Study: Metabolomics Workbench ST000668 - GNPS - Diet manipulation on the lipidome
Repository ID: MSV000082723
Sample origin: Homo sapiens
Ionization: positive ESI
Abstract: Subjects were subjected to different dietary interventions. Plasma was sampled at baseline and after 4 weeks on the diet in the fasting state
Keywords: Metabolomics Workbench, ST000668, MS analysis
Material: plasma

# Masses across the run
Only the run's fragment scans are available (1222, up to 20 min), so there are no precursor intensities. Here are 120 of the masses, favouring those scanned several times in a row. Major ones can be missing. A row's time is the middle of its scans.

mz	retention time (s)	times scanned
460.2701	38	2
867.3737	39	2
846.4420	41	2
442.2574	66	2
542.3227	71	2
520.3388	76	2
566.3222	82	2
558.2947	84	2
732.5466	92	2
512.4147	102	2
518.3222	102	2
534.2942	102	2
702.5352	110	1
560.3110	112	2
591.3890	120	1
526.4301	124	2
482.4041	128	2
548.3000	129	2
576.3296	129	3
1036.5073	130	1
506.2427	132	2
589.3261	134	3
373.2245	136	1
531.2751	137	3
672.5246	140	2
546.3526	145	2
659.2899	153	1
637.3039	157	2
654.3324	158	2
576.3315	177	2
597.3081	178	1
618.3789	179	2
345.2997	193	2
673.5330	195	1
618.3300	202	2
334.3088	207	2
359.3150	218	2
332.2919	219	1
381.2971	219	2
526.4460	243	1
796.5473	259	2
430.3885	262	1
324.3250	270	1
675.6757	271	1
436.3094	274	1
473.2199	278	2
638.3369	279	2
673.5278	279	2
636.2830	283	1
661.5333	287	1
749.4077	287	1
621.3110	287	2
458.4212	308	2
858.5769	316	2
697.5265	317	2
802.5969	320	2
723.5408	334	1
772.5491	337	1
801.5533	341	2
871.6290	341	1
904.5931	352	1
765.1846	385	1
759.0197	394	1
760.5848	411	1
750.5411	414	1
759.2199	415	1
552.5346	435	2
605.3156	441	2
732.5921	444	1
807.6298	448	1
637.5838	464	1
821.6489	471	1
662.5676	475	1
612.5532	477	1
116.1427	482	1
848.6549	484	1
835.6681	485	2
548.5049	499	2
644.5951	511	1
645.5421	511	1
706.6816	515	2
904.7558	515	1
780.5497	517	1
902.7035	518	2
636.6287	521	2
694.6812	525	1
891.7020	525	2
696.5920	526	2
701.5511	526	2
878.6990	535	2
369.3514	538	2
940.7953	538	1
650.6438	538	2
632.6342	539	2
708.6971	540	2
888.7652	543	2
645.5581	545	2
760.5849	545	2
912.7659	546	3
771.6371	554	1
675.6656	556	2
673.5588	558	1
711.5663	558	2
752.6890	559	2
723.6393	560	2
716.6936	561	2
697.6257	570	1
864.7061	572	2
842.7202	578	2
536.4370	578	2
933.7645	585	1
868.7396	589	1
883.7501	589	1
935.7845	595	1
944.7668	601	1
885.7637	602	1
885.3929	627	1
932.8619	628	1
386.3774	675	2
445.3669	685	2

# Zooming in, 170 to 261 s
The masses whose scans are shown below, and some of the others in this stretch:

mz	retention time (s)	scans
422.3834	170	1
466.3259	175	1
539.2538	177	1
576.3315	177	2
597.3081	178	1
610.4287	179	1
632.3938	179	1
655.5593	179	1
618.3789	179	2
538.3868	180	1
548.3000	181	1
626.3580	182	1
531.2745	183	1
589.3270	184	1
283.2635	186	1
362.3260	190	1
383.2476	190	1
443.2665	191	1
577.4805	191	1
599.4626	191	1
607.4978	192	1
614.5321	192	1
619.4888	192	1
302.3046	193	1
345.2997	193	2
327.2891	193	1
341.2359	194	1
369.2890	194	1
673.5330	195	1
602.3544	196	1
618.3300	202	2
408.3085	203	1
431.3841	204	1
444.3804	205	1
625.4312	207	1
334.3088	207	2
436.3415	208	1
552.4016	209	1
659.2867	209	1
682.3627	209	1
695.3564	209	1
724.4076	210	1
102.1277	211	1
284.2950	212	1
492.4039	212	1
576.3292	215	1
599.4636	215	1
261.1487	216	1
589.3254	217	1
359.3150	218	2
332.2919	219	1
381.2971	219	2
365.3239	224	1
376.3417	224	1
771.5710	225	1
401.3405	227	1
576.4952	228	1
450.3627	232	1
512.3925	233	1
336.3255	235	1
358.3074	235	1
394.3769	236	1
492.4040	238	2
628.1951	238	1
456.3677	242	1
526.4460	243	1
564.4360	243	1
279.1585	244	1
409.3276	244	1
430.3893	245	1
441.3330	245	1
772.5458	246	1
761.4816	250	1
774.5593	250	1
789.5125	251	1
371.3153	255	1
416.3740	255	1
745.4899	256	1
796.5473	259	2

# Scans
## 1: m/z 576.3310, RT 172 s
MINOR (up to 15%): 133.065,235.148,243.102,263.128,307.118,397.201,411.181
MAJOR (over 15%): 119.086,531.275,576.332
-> Losses from the precursor: C2H7N to 531.275. Low-mass fragments fit 119.086 C9H11+. Ranked ion formulas (unconfirmed): C35H46NO6+, score 0.46. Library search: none.

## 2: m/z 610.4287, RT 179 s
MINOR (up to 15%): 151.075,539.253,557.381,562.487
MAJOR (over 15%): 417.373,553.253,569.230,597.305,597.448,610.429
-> Best ion formula, uncertain: C34H60NO8+. A better scan would help confirm this. Much of the strong signal is not assigned to this ion.

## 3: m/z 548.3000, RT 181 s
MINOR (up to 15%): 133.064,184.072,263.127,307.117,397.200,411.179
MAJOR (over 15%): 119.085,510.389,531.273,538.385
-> Likely formula C33H38O6 ([M+NH4]+, ion C33H42NO6+).
Assigned peaks:
  119.085 = C9H11+
  133.064 = C9H9O+
  263.127 = C15H19O4+
  307.117 = C16H19O6+
  397.200 = C24H29O5+
  411.179 = C24H27O6+
  531.273 = C33H39O6+ (NH3 lost)

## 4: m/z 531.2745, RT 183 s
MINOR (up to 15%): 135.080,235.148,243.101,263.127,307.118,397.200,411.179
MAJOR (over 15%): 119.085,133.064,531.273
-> Appears at about the same time as scan 3, and the two masses fit one molecule, C33H38O6, as [M+NH4]+ there and [M+H]+ here. So this ion is probably C33H39O6+.
Assigned peaks:
  119.085 = C9H11+
  133.064 = C9H9O+
  263.127 = C15H19O4+
  307.118 = C16H19O6+
  397.200 = C24H29O5+
  411.179 = C24H27O6+
  531.273 = C33H39O6+ precursor

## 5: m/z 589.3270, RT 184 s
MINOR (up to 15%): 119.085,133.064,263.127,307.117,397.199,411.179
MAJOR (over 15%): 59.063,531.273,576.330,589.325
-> Best ion formula, uncertain: C35H45N2O6+. This ion alone may not settle the call.
Assigned peaks:
  263.127 = C15H19O4+
  411.179 = C24H27O6+
  531.273 = C33H39O6+ (C2H6N2 lost)
  589.325 = C35H45N2O6+ precursor

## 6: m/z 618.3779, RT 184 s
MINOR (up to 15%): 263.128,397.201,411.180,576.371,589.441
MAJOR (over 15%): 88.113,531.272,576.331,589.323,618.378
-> Losses from the precursor: C3H6 to 576.331. Low-mass fragments fit 88.113 C5H14N+. Formula: undetermined. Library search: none.

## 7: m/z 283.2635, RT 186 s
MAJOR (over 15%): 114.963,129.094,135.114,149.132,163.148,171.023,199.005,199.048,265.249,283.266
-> Formula: undetermined. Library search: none.

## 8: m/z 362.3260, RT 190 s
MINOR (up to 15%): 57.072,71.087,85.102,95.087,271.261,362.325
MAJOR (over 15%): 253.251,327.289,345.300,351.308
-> Likely the lipid MG 17:0 (C20H40O4, [M+NH4]+).
Assigned peaks:
  253.251 = C17H33O+
  327.289 = C20H39O3+ (H2O + NH3 lost)
  345.300 = C20H41O4+ (NH3 lost)
  362.325 = C20H44NO4+ precursor

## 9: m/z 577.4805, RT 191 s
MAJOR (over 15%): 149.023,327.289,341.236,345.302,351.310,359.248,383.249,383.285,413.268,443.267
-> Best ion formula, uncertain: C36H65O5+. A better scan would help confirm this. Much of the strong signal is not assigned to this ion.

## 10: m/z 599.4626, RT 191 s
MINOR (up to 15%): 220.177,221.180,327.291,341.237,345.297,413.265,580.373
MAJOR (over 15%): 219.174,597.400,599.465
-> Best ion formula, uncertain: C36H64NaO5+. This ion alone may not settle the call.
Assigned peaks:
  219.174 = C15H23O+
  599.465 = C36H64NaO5+ precursor

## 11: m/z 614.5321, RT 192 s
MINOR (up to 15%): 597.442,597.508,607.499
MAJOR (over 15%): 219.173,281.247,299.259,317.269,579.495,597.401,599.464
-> Best ion formula, uncertain: C36H72NO6+. Much of the strong signal is not assigned to this ion.

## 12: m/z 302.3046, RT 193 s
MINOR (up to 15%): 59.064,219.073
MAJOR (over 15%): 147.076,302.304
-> Best ion formula, uncertain: C18H40NO2+.

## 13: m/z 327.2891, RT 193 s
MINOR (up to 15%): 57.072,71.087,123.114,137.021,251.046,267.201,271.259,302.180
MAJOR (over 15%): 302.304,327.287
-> Comes out with scan 8, and together they fit one molecule, C20H40O4, as [M+NH4]+ there and [M+H-H2O]+ here. From this scan alone: Formula: undetermined. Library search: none.

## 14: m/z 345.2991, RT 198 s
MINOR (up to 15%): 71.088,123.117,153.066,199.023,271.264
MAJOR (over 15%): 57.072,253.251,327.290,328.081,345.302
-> Appears at about the same time as scan 8, and together they fit one molecule, C20H40O4, as [M+NH4]+ there and [M+H]+ here. A weak lead: MG 17:0, C20H40O4, [M+H]+. A better scan would help confirm this.
Assigned peaks:
  123.117 = C9H15+
  253.251 = C17H33O+ (C3H8O3 lost)
  271.264 = C17H35O2+ (C3H6O2 lost)
  327.290 = C20H39O3+ (H2O lost)
  345.302 = C20H41O4+ precursor

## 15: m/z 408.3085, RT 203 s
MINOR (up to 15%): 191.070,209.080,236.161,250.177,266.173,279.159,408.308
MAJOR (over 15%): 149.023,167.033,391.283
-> Likely formula C24H38O4 ([M+NH4]+, ion C24H42NO4+).
Assigned peaks:
  149.023 = C8H5O3+
  167.033 = C8H7O4+
  279.159 = C16H23O4+
  391.283 = C24H39O4+ (NH3 lost)
  408.308 = C24H42NO4+ precursor

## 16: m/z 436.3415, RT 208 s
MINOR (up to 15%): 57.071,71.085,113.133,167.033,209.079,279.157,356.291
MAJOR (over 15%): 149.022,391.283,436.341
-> Likely formula C26H42O4 ([M+NH4]+, ion C26H46NO4+). A better scan would help confirm this.
Assigned peaks:
  149.022 = C8H5O3+
  279.157 = C16H23O4+
  391.283 = C24H39O4+ (C2H7N lost)
  436.341 = C26H46NO4+ precursor

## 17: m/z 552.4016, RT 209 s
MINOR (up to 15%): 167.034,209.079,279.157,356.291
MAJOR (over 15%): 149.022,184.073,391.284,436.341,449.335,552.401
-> A weak lead: LPC 20:0, C28H58NO7P, [M+H]+. A better scan would help confirm this.
Assigned peaks:
  149.022 = C8H5O3+
  167.034 = C8H7O4+
  184.073 = C5H15NO4P+
  436.341 = C26H46NO4+
  552.401 = C28H59NO7P+ precursor

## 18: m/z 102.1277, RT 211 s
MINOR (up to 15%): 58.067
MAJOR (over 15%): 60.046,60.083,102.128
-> Best ion formula, uncertain: C6H16N+. Much of the strong signal is not assigned to this ion.

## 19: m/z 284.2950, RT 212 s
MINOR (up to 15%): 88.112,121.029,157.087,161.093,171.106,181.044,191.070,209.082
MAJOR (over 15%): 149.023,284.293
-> Best ion formula, uncertain: C18H38NO+.

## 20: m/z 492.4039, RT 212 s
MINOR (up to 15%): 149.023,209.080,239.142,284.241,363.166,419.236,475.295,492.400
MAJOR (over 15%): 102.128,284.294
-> Best ion formula, uncertain: C30H54NO4+. A better scan would help confirm this.
Assigned peaks:
  102.128 = C6H16N+
  149.023 = C8H5O3+
  209.080 = C11H13O4+
  239.142 = C17H19O+
  284.294 = C18H38NO+
  492.400 = C30H54NO4+ precursor

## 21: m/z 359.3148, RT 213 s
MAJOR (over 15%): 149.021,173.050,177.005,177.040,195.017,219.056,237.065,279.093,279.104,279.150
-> Best ion formula, uncertain: C21H43O4+. A better scan would help confirm this. Much of the strong signal is not assigned to this ion.

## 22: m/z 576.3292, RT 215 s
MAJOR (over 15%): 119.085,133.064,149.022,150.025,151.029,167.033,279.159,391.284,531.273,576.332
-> Losses from the precursor: C2H7N to 531.273. Low-mass fragments fit 119.085 C9H11+. Formula: undetermined. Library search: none.

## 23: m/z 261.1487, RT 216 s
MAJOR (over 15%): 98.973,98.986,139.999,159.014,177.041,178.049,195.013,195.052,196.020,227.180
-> The ion is C16H21O3+. This ion alone may not settle the call. Much of the strong signal is not assigned to this ion.

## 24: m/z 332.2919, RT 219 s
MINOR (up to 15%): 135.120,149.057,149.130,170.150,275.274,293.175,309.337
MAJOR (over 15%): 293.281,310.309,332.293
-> Best ion formula, uncertain: C20H39NNaO+. Much of the strong signal is not assigned to this ion.

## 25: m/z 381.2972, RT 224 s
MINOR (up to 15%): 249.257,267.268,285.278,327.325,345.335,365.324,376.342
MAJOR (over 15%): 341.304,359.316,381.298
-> A weak lead: MG 18:0, C21H42O4, [M+Na]+. This ion alone may not settle the call.
Assigned peaks:
  267.268 = C18H35O+
  285.278 = C18H37O2+ (C3H5NaO2 lost)
  341.304 = C21H41O3+ (HNaO lost)
  381.298 = C21H42NaO4+ precursor

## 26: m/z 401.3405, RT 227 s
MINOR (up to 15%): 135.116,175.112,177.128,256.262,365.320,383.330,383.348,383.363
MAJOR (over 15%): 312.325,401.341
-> Best ion formula, uncertain: C27H45O2+.

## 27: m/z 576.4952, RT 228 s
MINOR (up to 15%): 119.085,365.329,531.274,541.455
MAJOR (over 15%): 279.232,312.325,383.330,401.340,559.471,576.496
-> The ion is C36H66NO4+. A better scan would help confirm this.
Assigned peaks:
  119.085 = C9H11+
  279.232 = C18H31O2+
  312.325 = C20H42NO+
  401.340 = C27H45O2+
  559.471 = C36H63O4+ (NH3 lost)
  576.496 = C36H66NO4+ precursor

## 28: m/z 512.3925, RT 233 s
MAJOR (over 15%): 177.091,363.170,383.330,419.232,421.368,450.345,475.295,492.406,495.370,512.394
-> Best ion formula, uncertain: C29H54NO6+. A better scan would help confirm this.

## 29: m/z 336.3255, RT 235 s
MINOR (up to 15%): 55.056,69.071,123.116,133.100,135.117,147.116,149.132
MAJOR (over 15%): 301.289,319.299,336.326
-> Best ion formula, uncertain: C22H42NO+.
Assigned peaks:
  123.116 = C9H15+
  133.100 = C10H13+
  135.117 = C10H15+
  147.116 = C11H15+
  149.132 = C11H17+
  301.289 = C22H37+ (H2O + NH3 lost)
  319.299 = C22H39O+ (NH3 lost)
  336.326 = C22H42NO+ precursor

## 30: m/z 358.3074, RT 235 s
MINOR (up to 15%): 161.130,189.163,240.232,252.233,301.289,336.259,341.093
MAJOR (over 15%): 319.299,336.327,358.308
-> Best ion formula, uncertain: C22H41NNaO+. This ion alone may not settle the call.

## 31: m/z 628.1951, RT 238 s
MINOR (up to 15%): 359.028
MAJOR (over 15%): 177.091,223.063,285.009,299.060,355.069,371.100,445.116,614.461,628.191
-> Likely siloxane background ion.

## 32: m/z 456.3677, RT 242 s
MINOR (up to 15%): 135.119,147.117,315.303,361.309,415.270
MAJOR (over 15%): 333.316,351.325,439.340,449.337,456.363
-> The ion is C26H50NO5+. A better scan would help confirm this.

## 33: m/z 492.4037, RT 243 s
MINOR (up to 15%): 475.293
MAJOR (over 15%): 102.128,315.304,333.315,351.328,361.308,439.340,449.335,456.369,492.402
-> Best ion formula, uncertain: C30H54NO4+. A better scan would help confirm this.

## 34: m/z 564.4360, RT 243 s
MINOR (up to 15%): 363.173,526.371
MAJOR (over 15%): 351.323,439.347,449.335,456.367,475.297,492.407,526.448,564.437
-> Best ion formula, uncertain: C30H63NO6P+. A better scan would help confirm this.

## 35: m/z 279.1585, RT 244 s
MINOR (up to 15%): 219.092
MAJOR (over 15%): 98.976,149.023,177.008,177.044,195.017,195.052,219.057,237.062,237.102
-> Likely formula C16H22O4 ([M+H]+, ion C16H23O4+). Much of the strong signal is not assigned to this ion.

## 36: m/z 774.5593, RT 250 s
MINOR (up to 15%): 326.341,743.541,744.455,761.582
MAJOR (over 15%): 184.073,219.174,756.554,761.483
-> A weak lead: PC 34:2;O, C42H80NO9P, [M+H]+.
Assigned peaks:
  184.073 = C5H15NO4P+
  219.174 = C15H23O+
  326.341 = C21H44NO+
  756.554 = C42H79NO8P+ (H2O lost)

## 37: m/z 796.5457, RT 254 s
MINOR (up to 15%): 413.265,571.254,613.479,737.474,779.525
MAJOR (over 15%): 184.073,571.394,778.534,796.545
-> Likely formula C44H78NO9P ([M+H]+, ion C44H79NO9P+).
Assigned peaks:
  184.073 = C5H15NO4P+
  571.394 = C28H60O9P+
  737.474 = C41H70O9P+ (C3H9N lost)
  778.534 = C44H77NO8P+ (H2O lost)
  796.545 = C44H79NO9P+ precursor

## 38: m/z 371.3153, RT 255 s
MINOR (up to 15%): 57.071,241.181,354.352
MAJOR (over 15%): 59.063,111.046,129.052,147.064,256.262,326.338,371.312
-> The ion is C22H43O4+. A better scan would help confirm this. Much of the strong signal is not assigned to this ion.

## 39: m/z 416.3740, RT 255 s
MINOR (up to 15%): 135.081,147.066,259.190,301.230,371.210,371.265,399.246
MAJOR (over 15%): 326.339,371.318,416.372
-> Best ion formula, uncertain: C24H50NO4+. A better scan would help confirm this.

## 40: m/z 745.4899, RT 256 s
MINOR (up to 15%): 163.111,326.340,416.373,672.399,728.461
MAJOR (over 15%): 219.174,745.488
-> Tentatively CC(C)(C)c1cc(Cn2c(=O)n(Cc3cc(C(C)(C)C)c(O)c(C(C)(C)C)c3)c(=O)n(Cc3cc(C(C)(C)C)c(O)c(C(C)(C)C)c3)c2=O)ccc1O (C44H61N3O6, [M+NH4]+).
Assigned peaks:
  219.174 = C15H23O+
  728.461 = C44H62N3O6+ (NH3 lost)
  745.488 = C44H65N4O6+ precursor
Possible structures for C44H61N3O6 [M+NH4]+ (probability):
  CC(C)(C)c1cc(Cn2c(=O)n(Cc3cc(C(C)(C)C)c(O)c(C(C)(C)C)c3)c(=O)n(Cc3cc(C(C)(C)C)c(O)c(C(C)(C)C)c3)c2=O)ccc1O 67%
  other 33%

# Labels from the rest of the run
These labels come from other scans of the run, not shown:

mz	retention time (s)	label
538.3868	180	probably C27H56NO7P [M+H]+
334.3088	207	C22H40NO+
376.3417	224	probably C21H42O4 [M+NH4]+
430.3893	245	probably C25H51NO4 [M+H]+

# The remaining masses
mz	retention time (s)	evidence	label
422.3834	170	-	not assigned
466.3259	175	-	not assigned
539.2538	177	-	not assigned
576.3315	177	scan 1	not assigned
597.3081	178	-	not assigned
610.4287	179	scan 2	tentatively C34H60NO8+ (the spectrum may be mixed)
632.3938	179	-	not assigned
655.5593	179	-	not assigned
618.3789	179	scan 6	not assigned
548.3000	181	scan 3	probably C33H38O6 [M+NH4]+
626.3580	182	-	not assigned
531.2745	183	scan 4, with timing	probably [M+H]+ of the molecule that gives 548.3000 (C33H38O6)
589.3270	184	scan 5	tentatively C35H45N2O6+
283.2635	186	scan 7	not assigned
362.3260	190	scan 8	likely MG 17:0, C20H40O4 [M+NH4]+
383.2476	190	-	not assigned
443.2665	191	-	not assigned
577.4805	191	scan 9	tentatively C36H65O5+ (the spectrum may be mixed)
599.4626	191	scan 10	tentatively C36H64NaO5+
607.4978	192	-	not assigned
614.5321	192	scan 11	tentatively C36H72NO6+ (the spectrum may be mixed)
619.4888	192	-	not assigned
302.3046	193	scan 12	tentatively C18H40NO2+
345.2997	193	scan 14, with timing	probably [M+H]+ of the molecule that gives 362.3260 (likely MG 17:0)
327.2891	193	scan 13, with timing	probably [M+H-H2O]+ of the molecule that gives 362.3260 (likely MG 17:0)
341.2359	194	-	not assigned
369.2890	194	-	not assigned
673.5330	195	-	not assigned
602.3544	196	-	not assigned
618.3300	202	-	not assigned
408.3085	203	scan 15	probably C24H38O4 [M+NH4]+
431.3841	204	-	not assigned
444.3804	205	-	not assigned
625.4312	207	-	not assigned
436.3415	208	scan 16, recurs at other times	probably C26H42O4 [M+NH4]+ (perhaps background, or a peak's tail)
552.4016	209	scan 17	tentatively LPC 20:0, C28H58NO7P [M+H]+
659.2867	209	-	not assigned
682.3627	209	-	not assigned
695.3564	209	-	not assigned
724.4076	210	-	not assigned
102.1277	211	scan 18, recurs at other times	tentatively C6H16N+ (the spectrum may be mixed) (perhaps background, or a peak's tail)
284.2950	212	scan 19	tentatively C18H38NO+
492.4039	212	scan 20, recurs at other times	tentatively C30H54NO4+ (perhaps background, or a peak's tail)
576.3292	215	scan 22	not assigned
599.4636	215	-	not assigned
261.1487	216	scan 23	probably C16H21O3+ (the spectrum may be mixed)
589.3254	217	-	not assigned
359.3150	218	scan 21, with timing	probably [M+H]+ of the molecule that gives 381.2971 (tentatively MG 18:0)
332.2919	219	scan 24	tentatively C20H39NNaO+ (the spectrum may be mixed)
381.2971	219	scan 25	tentatively MG 18:0, C21H42O4 [M+Na]+
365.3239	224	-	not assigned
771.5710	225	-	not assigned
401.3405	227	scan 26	tentatively C27H45O2+
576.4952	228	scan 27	probably C36H66NO4+
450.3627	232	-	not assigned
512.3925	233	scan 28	tentatively C29H54NO6+
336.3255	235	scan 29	tentatively C22H42NO+
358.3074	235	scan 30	tentatively C22H41NNaO+
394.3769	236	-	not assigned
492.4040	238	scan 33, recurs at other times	tentatively C30H54NO4+ (perhaps background, or a peak's tail)
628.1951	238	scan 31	probably a siloxane background ion
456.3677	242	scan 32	probably C26H50NO5+
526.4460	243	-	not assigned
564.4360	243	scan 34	tentatively C30H63NO6P+
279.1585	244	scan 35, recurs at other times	probably C16H22O4 [M+H]+ (the spectrum may be mixed) (perhaps background, or a peak's tail)
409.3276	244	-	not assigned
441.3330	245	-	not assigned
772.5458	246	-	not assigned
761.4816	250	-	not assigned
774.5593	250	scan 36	tentatively PC 34:2;O, C42H80NO9P [M+H]+
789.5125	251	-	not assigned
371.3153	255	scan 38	probably C22H43O4+ (the spectrum may be mixed)
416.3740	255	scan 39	tentatively C24H50NO4+
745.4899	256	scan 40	tentatively CC(C)(C)c1cc(Cn2c(=O)n(Cc3cc(C(C)(C)C)c(O)c(C(C)(C)C)c3)c(=O)n(Cc3cc(C(C)(C)C)c(O)c(C(C)(C)C)c3)c2=O)ccc1O, C44H61N3O6 [M+NH4]+, usually a lab contaminant
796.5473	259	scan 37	probably C44H78NO9P [M+H]+

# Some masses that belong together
- At 181 s, 2 masses probably come from one molecule, C33H38O6: 548.3000 [M+NH4]+ and 531.2745 [M+H]+.
- At 190 s, 3 masses probably come from one molecule, likely MG 17:0 (C20H40O4): 362.3260 [M+NH4]+, 345.2997 [M+H]+ and 327.2891 [M+H-H2O]+.
- At 219 s, 2 masses probably come from one molecule, tentatively MG 18:0 (C21H42O4): 381.2971 [M+Na]+ and 359.3150 [M+H]+.